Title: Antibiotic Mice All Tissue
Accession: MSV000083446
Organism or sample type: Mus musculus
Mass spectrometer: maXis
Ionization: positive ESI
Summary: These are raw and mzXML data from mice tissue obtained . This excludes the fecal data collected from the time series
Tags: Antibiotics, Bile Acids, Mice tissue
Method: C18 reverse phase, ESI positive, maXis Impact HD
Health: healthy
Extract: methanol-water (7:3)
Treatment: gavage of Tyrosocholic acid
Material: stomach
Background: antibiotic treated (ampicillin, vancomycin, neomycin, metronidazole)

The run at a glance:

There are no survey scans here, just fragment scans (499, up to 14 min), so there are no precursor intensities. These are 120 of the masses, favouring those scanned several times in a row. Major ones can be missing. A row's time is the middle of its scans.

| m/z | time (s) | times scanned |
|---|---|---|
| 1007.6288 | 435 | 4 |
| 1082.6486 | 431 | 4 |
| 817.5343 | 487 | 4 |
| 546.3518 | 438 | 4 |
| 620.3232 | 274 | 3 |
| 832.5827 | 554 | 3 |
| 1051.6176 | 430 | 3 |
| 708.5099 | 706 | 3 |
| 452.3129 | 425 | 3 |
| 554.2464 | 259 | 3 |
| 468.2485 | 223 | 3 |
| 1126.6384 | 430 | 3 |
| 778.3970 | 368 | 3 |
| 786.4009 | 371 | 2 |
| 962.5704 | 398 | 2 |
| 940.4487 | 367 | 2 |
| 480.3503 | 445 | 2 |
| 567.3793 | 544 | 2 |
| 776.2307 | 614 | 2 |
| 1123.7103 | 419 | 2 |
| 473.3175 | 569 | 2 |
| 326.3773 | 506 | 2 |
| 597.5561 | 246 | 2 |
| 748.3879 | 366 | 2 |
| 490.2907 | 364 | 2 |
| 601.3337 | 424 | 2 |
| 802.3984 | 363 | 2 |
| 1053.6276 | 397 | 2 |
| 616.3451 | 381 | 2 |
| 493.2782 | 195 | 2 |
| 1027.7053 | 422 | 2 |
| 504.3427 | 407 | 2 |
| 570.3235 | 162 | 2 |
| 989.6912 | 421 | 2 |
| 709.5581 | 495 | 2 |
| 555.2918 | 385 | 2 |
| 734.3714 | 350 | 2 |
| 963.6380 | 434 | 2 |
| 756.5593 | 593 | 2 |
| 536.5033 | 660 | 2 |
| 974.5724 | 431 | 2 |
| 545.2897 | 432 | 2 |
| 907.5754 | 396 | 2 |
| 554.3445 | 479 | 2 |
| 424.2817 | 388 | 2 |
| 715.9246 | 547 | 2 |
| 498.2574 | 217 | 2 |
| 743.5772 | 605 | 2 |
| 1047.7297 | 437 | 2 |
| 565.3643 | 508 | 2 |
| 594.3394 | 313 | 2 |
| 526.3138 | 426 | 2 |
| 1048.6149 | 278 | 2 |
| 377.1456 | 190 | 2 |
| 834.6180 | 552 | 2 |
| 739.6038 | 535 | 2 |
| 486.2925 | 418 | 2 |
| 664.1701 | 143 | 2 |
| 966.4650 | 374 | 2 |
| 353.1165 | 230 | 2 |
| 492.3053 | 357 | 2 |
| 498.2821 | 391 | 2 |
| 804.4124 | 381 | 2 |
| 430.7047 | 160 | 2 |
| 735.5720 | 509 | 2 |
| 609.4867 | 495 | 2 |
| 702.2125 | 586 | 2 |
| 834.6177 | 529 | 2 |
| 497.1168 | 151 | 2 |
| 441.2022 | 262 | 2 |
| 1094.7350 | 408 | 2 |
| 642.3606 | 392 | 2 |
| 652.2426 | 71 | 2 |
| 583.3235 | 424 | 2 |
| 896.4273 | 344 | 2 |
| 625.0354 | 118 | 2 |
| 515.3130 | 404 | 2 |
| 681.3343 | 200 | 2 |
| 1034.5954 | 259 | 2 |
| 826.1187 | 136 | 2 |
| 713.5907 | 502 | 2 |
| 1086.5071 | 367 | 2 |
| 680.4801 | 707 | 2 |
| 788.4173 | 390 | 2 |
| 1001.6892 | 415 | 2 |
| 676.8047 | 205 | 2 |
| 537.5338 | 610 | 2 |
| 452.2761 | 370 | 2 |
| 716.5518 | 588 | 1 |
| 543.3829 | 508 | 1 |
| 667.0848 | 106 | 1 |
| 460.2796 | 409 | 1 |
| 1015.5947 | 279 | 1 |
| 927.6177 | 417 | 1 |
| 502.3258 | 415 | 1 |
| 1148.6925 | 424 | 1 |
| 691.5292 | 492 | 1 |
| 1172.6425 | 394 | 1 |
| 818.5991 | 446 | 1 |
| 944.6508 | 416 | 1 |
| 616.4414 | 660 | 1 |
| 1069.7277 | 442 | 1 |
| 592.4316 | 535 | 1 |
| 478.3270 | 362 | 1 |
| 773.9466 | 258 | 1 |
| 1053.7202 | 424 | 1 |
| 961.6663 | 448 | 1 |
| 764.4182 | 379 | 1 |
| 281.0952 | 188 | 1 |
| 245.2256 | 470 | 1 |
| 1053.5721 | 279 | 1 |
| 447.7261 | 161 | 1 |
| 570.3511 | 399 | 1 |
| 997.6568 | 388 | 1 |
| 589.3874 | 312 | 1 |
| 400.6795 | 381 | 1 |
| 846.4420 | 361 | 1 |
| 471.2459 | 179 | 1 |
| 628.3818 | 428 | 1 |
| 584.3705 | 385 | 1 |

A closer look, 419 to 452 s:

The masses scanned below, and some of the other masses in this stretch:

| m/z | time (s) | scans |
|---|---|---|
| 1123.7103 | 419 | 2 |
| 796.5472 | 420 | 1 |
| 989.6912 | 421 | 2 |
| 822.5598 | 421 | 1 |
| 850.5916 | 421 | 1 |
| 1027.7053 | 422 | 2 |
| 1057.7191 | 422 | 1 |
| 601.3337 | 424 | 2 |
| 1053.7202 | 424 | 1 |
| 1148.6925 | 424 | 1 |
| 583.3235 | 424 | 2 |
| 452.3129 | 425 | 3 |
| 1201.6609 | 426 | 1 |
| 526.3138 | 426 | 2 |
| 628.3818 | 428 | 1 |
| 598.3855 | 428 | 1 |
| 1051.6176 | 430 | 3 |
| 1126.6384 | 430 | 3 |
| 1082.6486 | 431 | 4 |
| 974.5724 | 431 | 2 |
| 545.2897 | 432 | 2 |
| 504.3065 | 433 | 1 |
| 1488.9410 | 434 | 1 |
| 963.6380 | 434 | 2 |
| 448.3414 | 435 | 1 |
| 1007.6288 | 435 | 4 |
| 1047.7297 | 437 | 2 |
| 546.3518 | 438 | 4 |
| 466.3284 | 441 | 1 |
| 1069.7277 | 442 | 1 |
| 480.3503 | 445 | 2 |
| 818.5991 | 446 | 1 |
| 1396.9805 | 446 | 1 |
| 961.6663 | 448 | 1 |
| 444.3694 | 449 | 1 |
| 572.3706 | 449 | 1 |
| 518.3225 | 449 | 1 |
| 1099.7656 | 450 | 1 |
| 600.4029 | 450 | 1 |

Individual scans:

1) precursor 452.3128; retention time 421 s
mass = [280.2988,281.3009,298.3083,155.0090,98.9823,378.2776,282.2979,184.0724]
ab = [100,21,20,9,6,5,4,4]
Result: The ion is C22H47NO6P+. Estimated probability 1.00. Likely class: Glycerophospholipids.
Fragment ions: 298.3083: C19H40NO+ | 280.2988: C19H38N+ | 184.0724: C5H15NO4P+ | 155.0090: C3H8O5P+

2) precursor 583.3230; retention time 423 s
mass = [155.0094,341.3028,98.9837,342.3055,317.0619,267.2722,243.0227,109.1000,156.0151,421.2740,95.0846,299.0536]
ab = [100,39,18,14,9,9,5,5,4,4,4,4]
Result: Probably LPI 18:0, C27H53O12P, as [M+H-H2O]+. Estimated probability 0.76.
Fragment ions: 341.3028: C21H41O3+ | 317.0619: C9H18O10P+ | 155.0094: C3H8O5P+ | 109.1000: C8H13+ | 98.9837: H4O4P+ | 95.0846: C7H11+

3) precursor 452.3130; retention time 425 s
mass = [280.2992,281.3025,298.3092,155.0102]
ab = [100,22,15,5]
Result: The ion is C22H47NO6P+. Estimated probability 0.99. Likely class: Glycerophospholipids.
Fragment ions: 298.3092: C19H40NO+ | 280.2992: C19H38N+ | 155.0102: C3H8O5P+

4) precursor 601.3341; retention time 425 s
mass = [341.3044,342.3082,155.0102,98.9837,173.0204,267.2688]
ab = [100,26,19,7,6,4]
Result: Comes out with scan 2, and together they fit one molecule, C27H53O12P, as [M+H-H2O]+ there and [M+H]+ here. Probably LPI 18:0, C27H53O12P, as [M+H]+. Estimated probability 0.78.
Fragment ions: 341.3044: C21H41O3+ | 173.0204: C3H10O6P+ | 155.0102: C3H8O5P+ | 98.9837: H4O4P+

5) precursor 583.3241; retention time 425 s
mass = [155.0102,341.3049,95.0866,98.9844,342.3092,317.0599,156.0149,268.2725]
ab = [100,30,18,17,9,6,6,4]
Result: Probably LPI 18:0, C27H53O12P, as [M+H-H2O]+. Estimated probability 0.74.
Fragment ions: 341.3049: C21H41O3+ | 155.0102: C3H8O5P+ | 98.9844: H4O4P+

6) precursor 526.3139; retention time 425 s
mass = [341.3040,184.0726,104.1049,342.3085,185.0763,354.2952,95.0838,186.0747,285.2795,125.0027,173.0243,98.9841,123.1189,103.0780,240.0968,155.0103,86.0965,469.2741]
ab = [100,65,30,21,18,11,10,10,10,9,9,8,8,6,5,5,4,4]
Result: A weak lead: LPS 18:0, C24H48NO9P, [M+H]+. A better scan would help confirm this. Estimated probability 0.51.
Fragment ions: 341.3040: C21H41O3+ | 184.0726: C5H15NO4P+ | 155.0103: C3H8O5P+ | 98.9841: H4O4P+ | 86.0965: C5H12N+

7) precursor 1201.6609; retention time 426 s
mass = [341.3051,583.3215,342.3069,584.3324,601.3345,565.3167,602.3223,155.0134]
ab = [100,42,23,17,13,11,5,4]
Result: Appears at about the same time as scan 2, and together they fit one molecule, C27H53O12P, as [M+H-H2O]+ there and [2M+H]+ here. So this ion is probably C54H107O24P2+.

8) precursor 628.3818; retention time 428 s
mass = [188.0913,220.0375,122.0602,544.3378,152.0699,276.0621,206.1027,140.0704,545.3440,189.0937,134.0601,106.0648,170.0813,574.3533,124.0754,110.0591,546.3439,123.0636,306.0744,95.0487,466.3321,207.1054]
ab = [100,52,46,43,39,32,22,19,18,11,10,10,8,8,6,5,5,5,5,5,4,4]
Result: Fragments with one fitting formula: 170.0813 C8H12NO3+, 140.0704 C7H10NO2+, 124.0754 C7H10NO+, 122.0602 C7H8NO+, 106.0648 C7H8N+. No formula scored well. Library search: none.

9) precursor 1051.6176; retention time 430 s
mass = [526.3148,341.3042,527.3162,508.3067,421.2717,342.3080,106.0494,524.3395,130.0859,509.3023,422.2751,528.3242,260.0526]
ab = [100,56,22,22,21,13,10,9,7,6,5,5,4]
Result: Elutes with scan 6, and the two masses fit one molecule, C24H48NO9P, as [M+H]+ there and [2M+H]+ here. The ion is then C48H97N2O18P2+.

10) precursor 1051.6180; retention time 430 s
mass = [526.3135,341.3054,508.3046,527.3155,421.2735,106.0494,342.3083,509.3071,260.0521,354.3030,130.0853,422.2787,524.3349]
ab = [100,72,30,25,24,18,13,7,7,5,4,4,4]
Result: Comes out with scan 6, and together they fit one molecule, C24H48NO9P, as [M+H]+ there and [2M+H]+ here. So this ion is probably C48H97N2O18P2+.
Fragment ions: 508.3046: C31H42NO5+ | 260.0521: C6H15NO8P+ | 130.0853: C6H12NO2+ | 106.0494: C3H8NO3+

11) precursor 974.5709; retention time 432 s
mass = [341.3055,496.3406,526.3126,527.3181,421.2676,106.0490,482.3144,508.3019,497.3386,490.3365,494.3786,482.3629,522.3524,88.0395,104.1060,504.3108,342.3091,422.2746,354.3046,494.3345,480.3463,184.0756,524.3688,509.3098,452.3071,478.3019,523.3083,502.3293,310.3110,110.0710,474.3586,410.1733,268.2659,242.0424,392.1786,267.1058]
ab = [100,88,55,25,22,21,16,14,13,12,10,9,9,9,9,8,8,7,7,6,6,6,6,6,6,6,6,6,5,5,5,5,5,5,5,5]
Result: Fragments with one fitting formula: 106.0490 C3H8NO3+, 104.1060 C5H14NO+, 88.0395 C3H6NO2+. No formula scored well. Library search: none.

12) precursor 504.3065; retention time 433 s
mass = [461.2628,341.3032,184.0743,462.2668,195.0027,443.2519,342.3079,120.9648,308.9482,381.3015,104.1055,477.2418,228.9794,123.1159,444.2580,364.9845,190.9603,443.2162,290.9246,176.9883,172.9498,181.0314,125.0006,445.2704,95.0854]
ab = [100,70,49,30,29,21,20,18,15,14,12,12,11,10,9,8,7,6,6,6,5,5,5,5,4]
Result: A weak lead: LPE 18:0, C23H48NO7P, [M+Na]+. Estimated probability 0.66.
Fragment ions: 461.2628: C21H43NaO7P+ | 445.2704: C23H42O6P+ | 443.2519: C21H41NaO6P+ | 341.3032: C21H41O3+ | 195.0027: C3H9NaO6P+ | 123.1159: C9H15+ | 95.0854: C7H11+

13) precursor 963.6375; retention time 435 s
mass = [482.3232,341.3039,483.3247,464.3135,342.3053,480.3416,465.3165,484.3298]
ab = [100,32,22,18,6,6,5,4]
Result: Appears at about the same time as scan 12, and the two masses fit one molecule, C23H48NO7P, as [M+Na]+ there and [2M+H]+ here. That would make the ion C46H97N2O14P2+.
Fragment ions: 480.3416: C24H51NO6P+ | 341.3039: C21H41O3+

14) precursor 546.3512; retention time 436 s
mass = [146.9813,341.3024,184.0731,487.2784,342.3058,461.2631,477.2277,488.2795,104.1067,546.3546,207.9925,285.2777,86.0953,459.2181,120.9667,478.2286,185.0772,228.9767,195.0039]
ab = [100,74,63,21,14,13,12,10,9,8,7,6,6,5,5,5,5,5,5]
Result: Probably LPC 18:0, C26H54NO7P, as [M+Na]+. Estimated probability 0.75.
Fragment ions: 546.3546: precursor | 487.2784: C23H45NaO7P+ | 461.2631: C21H43NaO7P+ | 341.3024: C21H41O3+ | 285.2777: C18H37O2+ | 146.9813: C2H5NaO4P+ | 104.1067: C5H14NO+ | 86.0953: C5H12N+

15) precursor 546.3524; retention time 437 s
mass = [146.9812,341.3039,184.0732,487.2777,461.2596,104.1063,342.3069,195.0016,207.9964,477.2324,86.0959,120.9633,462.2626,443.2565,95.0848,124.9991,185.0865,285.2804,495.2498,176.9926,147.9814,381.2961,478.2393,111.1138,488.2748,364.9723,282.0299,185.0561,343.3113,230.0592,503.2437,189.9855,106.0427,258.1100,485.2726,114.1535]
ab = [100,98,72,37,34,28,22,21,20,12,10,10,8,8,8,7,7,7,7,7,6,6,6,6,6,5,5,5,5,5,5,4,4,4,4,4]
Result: Probably LPC 18:0, C26H54NO7P, as [M+Na]+. Estimated probability 0.74.
Fragment ions: 488.2748: C22H44NNaO7P+ | 487.2777: C23H45NaO7P+ | 461.2596: C21H43NaO7P+ | 381.2961: C21H42NaO4+ | 341.3039: C21H41O3+ | 207.9964: C3H8NNaO6P+ | 195.0016: C3H9NaO6P+ | 176.9926: C3H7NaO5P+ | 146.9812: C2H5NaO4P+ | 104.1063: C5H14NO+ | 95.0848: C7H11+ | 86.0959: C5H12N+

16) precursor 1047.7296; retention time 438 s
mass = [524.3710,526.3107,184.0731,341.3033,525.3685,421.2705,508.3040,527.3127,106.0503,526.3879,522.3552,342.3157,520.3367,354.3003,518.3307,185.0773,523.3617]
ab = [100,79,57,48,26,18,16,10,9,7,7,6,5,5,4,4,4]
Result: Appears at about the same time as scan 14, and together they fit one molecule, C26H54NO7P, as [M+Na]+ there and [2M+H]+ here. The ion is then C52H109N2O14P2+.

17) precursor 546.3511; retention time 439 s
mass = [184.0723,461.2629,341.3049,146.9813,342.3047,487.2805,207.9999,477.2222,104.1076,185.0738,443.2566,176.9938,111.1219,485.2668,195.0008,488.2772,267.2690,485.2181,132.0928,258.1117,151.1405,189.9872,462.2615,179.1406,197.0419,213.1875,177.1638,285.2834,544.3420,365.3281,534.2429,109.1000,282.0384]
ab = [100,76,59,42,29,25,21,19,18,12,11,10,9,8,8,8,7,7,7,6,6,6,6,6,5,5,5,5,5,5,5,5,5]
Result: The ion is C26H54NNaO7P+. Estimated probability 1.00. Likely class: Glycerophospholipids.
Fragment ions: 461.2629: C21H43NaO7P+ | 341.3049: C21H41O3+ | 189.9872: C3H6NNaO5P+ | 179.1406: C10H20NaO+ | 177.1638: C13H21+ | 146.9813: C2H5NaO4P+ | 109.1000: C8H13+ | 104.1076: C5H14NO+

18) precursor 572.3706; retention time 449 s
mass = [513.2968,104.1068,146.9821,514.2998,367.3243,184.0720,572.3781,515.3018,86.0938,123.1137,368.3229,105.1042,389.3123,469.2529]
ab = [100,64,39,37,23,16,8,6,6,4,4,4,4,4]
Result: The ion is C28H56NNaO7P+. Estimated probability 0.99. Likely class: Glycerophospholipids.
Fragment ions: 146.9821: C2H5NaO4P+ | 104.1068: C5H14NO+

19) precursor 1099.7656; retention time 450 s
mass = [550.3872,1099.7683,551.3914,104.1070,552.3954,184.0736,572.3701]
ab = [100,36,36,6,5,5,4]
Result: The ion is C56H113N2O14P2+. Another ion of the same compound would help confirm this. Some main peaks are unassigned, so the spectrum may be mixed.

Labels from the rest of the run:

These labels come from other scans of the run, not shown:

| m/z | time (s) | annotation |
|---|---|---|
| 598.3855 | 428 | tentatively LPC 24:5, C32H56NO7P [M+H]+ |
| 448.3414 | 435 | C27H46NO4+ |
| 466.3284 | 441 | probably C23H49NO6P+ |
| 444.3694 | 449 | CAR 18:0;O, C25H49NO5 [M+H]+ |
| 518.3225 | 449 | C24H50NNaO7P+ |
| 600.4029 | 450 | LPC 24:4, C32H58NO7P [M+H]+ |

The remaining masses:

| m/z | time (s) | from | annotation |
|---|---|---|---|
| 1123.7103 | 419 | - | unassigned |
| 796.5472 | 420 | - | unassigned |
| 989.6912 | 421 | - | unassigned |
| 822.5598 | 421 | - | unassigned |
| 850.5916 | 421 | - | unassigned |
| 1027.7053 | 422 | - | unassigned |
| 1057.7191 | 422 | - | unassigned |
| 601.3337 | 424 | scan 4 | likely LPI 18:0, C27H53O12P [M+H]+ |
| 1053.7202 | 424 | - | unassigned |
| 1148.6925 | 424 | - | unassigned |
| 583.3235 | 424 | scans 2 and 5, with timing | probably [M+H-H2O]+ of the molecule that gives 601.3337 (likely LPI 18:0) |
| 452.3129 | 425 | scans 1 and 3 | C22H47NO6P+ |
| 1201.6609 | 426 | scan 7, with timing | probably [2M+H]+ of the molecule that gives 601.3337 (likely LPI 18:0) |
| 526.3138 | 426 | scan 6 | tentatively LPS 18:0, C24H48NO9P [M+H]+ |
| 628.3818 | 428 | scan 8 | unassigned |
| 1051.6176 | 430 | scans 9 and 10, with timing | probably [2M+H]+ of the molecule that gives 526.3138 (tentatively LPS 18:0) |
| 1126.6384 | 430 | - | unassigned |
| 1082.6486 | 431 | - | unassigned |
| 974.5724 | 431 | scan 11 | unassigned |
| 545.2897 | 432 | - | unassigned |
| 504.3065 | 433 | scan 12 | tentatively LPE 18:0, C23H48NO7P [M+Na]+ |
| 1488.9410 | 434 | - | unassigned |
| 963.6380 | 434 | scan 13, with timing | probably [2M+H]+ of the molecule that gives 504.3065 (tentatively LPE 18:0) |
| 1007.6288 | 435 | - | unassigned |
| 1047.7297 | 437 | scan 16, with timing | probably [2M+H]+ of the molecule that gives 546.3518 (likely LPC 18:0) |
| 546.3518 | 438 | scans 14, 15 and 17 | likely LPC 18:0, C26H54NO7P [M+Na]+ |
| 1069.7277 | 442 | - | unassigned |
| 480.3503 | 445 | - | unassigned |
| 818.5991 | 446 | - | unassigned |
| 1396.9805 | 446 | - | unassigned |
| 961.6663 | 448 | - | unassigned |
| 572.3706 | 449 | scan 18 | C28H56NNaO7P+ |
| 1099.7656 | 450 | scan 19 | probably C56H113N2O14P2+ (the spectrum may be mixed) |

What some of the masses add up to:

- At 424 s, 3 masses probably come from one molecule, likely LPI 18:0 (C27H53O12P): 601.3337 [M+H]+, 583.3235 [M+H-H2O]+ and 1201.6609 [2M+H]+.
- At 426 s, 2 masses probably come from one molecule, tentatively LPS 18:0 (C24H48NO9P): 526.3138 [M+H]+ and 1051.6176 [2M+H]+.
- At 433 s, 2 masses probably come from one molecule, tentatively LPE 18:0 (C23H48NO7P): 504.3065 [M+Na]+ and 963.6380 [2M+H]+.
- At 438 s, 2 masses probably come from one molecule, likely LPC 18:0 (C26H54NO7P): 546.3518 [M+Na]+ and 1047.7297 [2M+H]+.